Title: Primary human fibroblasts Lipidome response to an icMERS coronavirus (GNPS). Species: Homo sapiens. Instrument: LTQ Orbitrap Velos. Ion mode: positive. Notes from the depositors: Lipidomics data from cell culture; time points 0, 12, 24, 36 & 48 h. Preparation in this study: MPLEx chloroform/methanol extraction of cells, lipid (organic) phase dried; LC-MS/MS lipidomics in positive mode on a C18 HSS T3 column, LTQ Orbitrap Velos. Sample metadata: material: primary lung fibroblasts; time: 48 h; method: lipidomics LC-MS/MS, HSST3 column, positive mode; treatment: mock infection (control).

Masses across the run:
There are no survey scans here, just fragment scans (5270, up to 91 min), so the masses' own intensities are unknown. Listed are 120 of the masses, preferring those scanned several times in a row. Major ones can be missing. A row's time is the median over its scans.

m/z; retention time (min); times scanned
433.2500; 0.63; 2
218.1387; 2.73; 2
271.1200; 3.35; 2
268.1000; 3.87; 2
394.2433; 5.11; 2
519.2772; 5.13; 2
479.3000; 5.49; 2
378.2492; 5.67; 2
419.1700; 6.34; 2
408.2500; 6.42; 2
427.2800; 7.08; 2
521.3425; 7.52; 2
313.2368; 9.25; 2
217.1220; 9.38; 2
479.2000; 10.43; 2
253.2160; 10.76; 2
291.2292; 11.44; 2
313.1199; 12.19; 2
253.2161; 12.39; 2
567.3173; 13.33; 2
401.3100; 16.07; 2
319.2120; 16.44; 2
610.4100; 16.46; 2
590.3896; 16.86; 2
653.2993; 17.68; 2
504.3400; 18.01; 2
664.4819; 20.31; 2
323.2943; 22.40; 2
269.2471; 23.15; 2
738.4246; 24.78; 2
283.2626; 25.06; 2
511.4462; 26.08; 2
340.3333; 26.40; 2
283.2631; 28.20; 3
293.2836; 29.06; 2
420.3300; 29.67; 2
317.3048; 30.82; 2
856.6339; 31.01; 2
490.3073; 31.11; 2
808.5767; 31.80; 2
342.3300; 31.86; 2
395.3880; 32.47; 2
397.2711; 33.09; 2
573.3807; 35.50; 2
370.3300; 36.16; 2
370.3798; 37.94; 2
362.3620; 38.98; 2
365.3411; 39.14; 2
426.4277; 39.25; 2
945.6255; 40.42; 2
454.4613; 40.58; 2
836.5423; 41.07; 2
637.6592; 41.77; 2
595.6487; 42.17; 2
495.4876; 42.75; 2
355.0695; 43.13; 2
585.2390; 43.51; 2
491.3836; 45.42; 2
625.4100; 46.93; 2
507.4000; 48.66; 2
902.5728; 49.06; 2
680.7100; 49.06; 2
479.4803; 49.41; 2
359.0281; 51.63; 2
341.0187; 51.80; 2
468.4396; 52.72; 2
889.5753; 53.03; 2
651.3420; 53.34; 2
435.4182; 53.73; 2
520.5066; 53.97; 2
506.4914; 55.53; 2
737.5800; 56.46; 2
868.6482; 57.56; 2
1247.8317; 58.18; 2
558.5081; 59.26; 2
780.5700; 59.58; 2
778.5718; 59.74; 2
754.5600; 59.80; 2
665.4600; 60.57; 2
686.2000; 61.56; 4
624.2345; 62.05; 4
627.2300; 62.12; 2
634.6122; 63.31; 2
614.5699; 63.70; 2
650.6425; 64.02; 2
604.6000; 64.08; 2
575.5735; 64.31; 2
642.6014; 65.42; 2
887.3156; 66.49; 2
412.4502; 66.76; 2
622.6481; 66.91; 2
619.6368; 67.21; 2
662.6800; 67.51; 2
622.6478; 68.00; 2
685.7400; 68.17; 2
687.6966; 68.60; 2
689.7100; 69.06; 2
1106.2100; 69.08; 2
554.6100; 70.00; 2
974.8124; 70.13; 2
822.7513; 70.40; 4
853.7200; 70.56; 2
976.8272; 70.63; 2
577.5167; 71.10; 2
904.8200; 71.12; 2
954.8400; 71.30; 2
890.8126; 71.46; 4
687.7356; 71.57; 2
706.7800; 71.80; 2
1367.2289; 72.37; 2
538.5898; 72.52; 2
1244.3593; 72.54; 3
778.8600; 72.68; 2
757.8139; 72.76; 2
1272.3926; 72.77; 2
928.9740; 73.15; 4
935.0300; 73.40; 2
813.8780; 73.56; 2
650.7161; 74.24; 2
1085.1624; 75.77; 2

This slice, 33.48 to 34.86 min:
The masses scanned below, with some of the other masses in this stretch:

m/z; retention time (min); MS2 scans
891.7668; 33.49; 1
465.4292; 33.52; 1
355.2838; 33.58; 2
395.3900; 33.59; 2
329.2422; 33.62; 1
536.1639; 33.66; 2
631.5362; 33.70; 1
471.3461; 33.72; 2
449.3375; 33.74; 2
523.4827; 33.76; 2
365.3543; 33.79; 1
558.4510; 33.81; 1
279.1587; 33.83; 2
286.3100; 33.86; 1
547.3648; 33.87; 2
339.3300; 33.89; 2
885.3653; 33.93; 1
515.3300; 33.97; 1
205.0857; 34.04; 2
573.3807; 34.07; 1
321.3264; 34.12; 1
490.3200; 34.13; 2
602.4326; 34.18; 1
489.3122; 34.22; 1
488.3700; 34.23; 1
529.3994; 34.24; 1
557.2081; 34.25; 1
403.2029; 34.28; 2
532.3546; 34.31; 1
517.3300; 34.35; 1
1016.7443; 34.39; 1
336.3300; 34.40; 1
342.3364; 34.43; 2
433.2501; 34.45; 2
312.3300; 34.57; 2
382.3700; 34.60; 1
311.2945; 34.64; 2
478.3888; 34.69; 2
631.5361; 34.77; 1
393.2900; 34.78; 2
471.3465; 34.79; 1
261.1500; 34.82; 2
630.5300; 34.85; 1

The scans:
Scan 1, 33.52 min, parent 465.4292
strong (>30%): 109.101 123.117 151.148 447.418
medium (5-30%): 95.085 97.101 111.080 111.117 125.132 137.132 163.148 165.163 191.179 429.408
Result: Ion formula C30H57O3+; adduct and structure open.
Peak formulas, by exact mass: 95.085 C7H11+; 97.101 C7H13+; 109.101 C8H13+; 111.080 C7H11O+; 111.117 C8H15+; 123.117 C9H15+; 125.132 C9H17+; 137.132 C10H17+; 151.148 C11H19+; 163.148 C12H19+; 165.163 C12H21+; 191.179 C14H23+; 429.408 C30H53O+; 447.418 C30H55O2+

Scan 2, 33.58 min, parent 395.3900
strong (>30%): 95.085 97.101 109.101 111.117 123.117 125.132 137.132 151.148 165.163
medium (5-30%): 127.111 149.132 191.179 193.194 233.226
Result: C26H51O2+; most likely C26H50O2 as [M+H]+. No structure assigned.
Peak formulas, by exact mass: 95.085 C7H11+; 97.101 C7H13+; 109.101 C8H13+; 111.117 C8H15+; 123.117 C9H15+; 125.132 C9H17+; 127.111 C8H15O+; 137.132 C10H17+; 149.132 C11H17+; 151.148 C11H19+; 165.163 C12H21+; 191.179 C14H23+; 193.194 C14H25+

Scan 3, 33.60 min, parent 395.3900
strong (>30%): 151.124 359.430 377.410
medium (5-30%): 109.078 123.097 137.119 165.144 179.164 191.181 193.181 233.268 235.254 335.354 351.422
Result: Ion formula C26H51O2+; adduct and structure open. This scan alone may not settle the call. Much of the strong signal is not assigned to this ion.

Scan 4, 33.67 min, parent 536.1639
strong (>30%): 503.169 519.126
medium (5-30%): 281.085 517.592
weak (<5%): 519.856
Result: Reads as siloxane background ion. This scan alone may not settle the call.

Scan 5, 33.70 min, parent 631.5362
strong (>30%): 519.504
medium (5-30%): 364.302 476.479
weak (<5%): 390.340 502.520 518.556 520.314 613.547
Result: Reads as inorganic or metal-containing ion.

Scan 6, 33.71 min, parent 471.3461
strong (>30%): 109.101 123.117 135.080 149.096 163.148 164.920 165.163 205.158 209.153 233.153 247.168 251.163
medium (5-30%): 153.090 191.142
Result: C30H47O4+; most likely C30H46O4 as [M+H]+. No structure assigned.
Peak formulas, by exact mass: 109.101 C8H13+; 123.117 C9H15+; 135.080 C9H11O+; 149.096 C10H13O+; 153.090 C9H13O2+; 163.148 C12H19+; 165.163 C12H21+; 191.142 C13H19O+; 205.158 C14H21O+; 209.153 C13H21O2+; 233.153 C15H21O2+; 247.168 C16H23O2+; 251.163 C15H23O3+

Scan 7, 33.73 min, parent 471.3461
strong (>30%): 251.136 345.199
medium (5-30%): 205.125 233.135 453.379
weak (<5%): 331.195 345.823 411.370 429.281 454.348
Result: Ion formula probably C30H47O4+. This scan alone may not settle the call. Much of the strong signal is not assigned to this ion.

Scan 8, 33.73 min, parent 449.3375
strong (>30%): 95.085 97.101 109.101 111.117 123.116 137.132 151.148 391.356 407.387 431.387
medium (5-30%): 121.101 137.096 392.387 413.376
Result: Low-mass fragments fit 151.148 C11H19+, 137.132 C10H17+, 123.116 C9H15+, 121.101 C9H13+, 111.117 C8H15+, 109.101 C8H13+, 97.101 C7H13+, 95.085 C7H11+.

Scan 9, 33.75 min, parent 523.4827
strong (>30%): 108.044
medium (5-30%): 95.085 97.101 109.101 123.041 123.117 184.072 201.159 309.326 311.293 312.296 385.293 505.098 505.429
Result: Formula candidates: C32H63N2O3+, score 0.41. Low-mass fragments fit 123.117 C9H15+, 109.101 C8H13+, 97.101 C7H13+, 95.085 C7H11+.

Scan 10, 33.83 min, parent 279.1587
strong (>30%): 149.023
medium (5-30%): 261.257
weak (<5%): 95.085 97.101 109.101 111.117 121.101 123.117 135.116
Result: C16H22O4, [M+H]+: Dibutyl phthalate or an isomer (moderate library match). CCCCOC(=O)c1ccccc1C(=O)OCCCC. Compound class: Benzenoids > Benzene and substituted derivatives.
Peak formulas, by exact mass: 95.085 C7H11+; 109.101 C8H13+; 121.101 C9H13+; 123.117 C9H15+; 135.116 C10H15+; 149.023 C8H5O3+

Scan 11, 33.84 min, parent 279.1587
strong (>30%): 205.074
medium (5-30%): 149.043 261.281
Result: Ion formula C16H23O4+; adduct and structure open. This scan alone may not settle the call. Much of the strong signal is not assigned to this ion.

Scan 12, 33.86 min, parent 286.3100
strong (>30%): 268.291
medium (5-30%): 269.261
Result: Ion formula C18H40NO+; adduct and structure open. This scan alone may not settle the call.

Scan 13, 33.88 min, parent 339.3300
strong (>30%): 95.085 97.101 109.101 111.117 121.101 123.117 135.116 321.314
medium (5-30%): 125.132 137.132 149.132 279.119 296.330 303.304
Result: Low-mass fragments fit 137.132 C10H17+, 135.116 C10H15+, 125.132 C9H17+, 123.117 C9H15+, 121.101 C9H13+, 111.117 C8H15+, 109.101 C8H13+, 97.101 C7H13+, 95.085 C7H11+.

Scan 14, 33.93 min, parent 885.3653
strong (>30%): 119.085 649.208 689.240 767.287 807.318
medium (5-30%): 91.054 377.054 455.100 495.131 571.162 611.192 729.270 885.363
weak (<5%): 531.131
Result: C53H59O8P2+; most likely C53H58O8P2 as [M+H]+. No structure assigned.
Ranked candidates for C53H58O8P2 [M+H]+: 54% CC(C)(c1ccccc1)c1ccc(OP2(=O)OCC3(CO2)COP(=O)(Oc2ccc(C(C)(C)c4ccccc4)cc2C(C)(C)c2ccccc2)OC3)c(C(C)(C)c2ccccc2)c1; 46% other
Peak formulas, by exact mass: 91.054 C7H7+; 119.085 C9H11+; 729.270 C41H47O8P2+; 807.318 C47H53O8P2+; 885.363 C53H59O8P2+ (precursor)

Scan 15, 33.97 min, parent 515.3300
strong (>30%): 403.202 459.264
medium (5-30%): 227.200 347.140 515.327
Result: C31H48O4P+; most likely C31H47O4P as [M+H]+. No structure assigned.
Peak formulas, by exact mass: 347.140 C19H24O4P+; 403.202 C23H32O4P+; 459.264 C27H40O4P+; 515.327 C31H48O4P+ (precursor)

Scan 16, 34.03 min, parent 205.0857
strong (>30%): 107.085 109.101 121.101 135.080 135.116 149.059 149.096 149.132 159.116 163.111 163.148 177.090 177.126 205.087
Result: Ion formula C12H13O3+; adduct and structure open.
Peak formulas, by exact mass: 107.085 C8H11+; 121.101 C9H13+; 135.080 C9H11O+; 149.059 C9H9O2+; 149.096 C10H13O+; 177.090 C11H13O2+; 205.087 C12H13O3+ (precursor)

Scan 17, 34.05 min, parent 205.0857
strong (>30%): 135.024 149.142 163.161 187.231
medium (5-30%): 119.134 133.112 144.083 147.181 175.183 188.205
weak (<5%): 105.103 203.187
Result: Ion formula C12H13O3+; adduct and structure open. This scan alone may not settle the call. Much of the strong signal is not assigned to this ion.

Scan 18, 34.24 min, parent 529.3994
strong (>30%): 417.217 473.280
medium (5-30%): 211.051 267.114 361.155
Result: Ion formula C32H53N2O4+; adduct and structure open. Another ion of the same compound would help confirm this. Much of the strong signal is not assigned to this ion.

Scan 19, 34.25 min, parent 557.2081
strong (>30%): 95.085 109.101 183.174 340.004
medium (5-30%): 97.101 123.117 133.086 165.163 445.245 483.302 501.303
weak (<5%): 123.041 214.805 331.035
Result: Low-mass fragments fit 165.163 C12H21+, 123.117 C9H15+, 109.101 C8H13+, 97.101 C7H13+, 95.085 C7H11+.

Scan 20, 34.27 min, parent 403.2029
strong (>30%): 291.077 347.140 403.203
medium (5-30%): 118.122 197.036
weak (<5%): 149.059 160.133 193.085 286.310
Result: Ion formula probably C23H32O4P+.
Ranked candidates for C23H31O4P [M+H]+: 16% Cc1cc2c(c(C(C)(C)C)c1)OP(=O)(O)Oc1c(cc(C)cc1C(C)(C)C)C2; 84% other
Peak formulas, by exact mass: 197.036 C9H10O3P+; 291.077 C15H16O4P+; 347.140 C19H24O4P+; 403.203 C23H32O4P+ (precursor)

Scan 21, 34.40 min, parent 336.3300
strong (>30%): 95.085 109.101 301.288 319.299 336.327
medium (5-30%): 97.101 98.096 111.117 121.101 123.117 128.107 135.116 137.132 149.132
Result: Low-mass fragments fit 135.116 C10H15+, 123.117 C9H15+, 121.101 C9H13+, 111.117 C8H15+, 109.101 C8H13+, 98.096 C6H12N+, 97.101 C7H13+, 95.085 C7H11+.

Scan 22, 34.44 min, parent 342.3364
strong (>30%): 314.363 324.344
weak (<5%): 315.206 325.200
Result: Ion formula C21H44NO2+; adduct and structure open. This scan alone may not settle the call. Much of the strong signal is not assigned to this ion.

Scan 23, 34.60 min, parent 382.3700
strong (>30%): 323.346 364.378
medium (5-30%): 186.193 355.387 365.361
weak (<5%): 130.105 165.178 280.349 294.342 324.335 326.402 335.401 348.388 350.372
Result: Ion formula probably C24H48NO2+. This scan alone may not settle the call.

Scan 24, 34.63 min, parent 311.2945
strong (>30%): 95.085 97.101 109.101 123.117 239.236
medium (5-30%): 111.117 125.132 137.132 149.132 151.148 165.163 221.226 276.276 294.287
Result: Ion formula C20H39O2+; adduct and structure open.
Peak formulas, by exact mass: 95.085 C7H11+; 97.101 C7H13+; 109.101 C8H13+; 111.117 C8H15+; 123.117 C9H15+; 125.132 C9H17+; 137.132 C10H17+; 149.132 C11H17+; 151.148 C11H19+; 165.163 C12H21+; 221.226 C16H29+; 239.236 C16H31O+

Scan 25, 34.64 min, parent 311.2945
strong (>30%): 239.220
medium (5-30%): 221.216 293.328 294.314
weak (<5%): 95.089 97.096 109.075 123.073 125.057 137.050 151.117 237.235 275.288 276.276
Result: Ion formula probably C20H39O2+. This scan alone may not settle the call. Much of the strong signal is not assigned to this ion.

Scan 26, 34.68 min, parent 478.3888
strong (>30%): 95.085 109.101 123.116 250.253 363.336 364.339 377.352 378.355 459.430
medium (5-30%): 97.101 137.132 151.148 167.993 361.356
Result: Ion formula probably C29H52NO4+. This scan alone may not settle the call.

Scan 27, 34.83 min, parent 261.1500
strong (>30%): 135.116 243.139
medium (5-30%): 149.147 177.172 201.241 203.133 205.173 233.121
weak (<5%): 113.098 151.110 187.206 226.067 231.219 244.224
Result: Ion formula C16H21O3+; adduct and structure open. This scan alone may not settle the call.
Peak formulas, by exact mass: 135.116 C10H15+; 243.139 C16H19O2+

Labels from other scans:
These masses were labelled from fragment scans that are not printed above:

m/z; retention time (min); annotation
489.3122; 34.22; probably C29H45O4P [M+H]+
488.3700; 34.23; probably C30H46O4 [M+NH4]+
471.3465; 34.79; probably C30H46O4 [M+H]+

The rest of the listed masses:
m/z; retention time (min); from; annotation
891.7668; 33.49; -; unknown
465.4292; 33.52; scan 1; C30H57O3+
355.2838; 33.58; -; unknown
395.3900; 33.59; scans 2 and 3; probably C26H50O2 [M+H]+
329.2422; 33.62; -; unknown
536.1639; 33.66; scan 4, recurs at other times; probably a siloxane background ion (perhaps background, or a peak's tail)
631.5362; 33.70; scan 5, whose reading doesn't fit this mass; unknown
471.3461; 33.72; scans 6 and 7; probably C30H46O4 [M+H]+
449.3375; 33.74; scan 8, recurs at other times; unknown (perhaps background, or a peak's tail)
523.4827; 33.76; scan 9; unknown
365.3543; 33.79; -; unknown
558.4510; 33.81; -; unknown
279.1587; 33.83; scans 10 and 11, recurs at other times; tentatively Dibutyl phthalate or an isomer, C16H22O4 [M+H]+, usually a lab contaminant (perhaps background, or a peak's tail)
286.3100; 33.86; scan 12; probably C18H40NO+
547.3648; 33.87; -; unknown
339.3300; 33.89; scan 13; unknown
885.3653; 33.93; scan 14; probably C53H58O8P2 [M+H]+
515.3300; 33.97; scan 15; probably C31H47O4P [M+H]+
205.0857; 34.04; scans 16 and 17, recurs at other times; C12H13O3+ (perhaps background, or a peak's tail)
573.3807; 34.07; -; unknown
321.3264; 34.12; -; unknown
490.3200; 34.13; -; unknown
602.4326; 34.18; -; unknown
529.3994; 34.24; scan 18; probably C32H53N2O4+ (the spectrum may be mixed)
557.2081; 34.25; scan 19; unknown
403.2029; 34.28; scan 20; tentatively C23H32O4P+
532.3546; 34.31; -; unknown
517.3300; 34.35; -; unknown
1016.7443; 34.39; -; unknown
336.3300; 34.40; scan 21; unknown
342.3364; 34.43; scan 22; probably C21H44NO2+ (the spectrum may be mixed)
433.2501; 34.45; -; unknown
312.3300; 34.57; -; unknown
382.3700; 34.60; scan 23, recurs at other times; tentatively C24H48NO2+ (perhaps background, or a peak's tail)
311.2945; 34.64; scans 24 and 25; C20H39O2+
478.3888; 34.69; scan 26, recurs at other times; tentatively C29H52NO4+ (perhaps background, or a peak's tail)
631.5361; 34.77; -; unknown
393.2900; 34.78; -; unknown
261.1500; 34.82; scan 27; probably C16H21O3+
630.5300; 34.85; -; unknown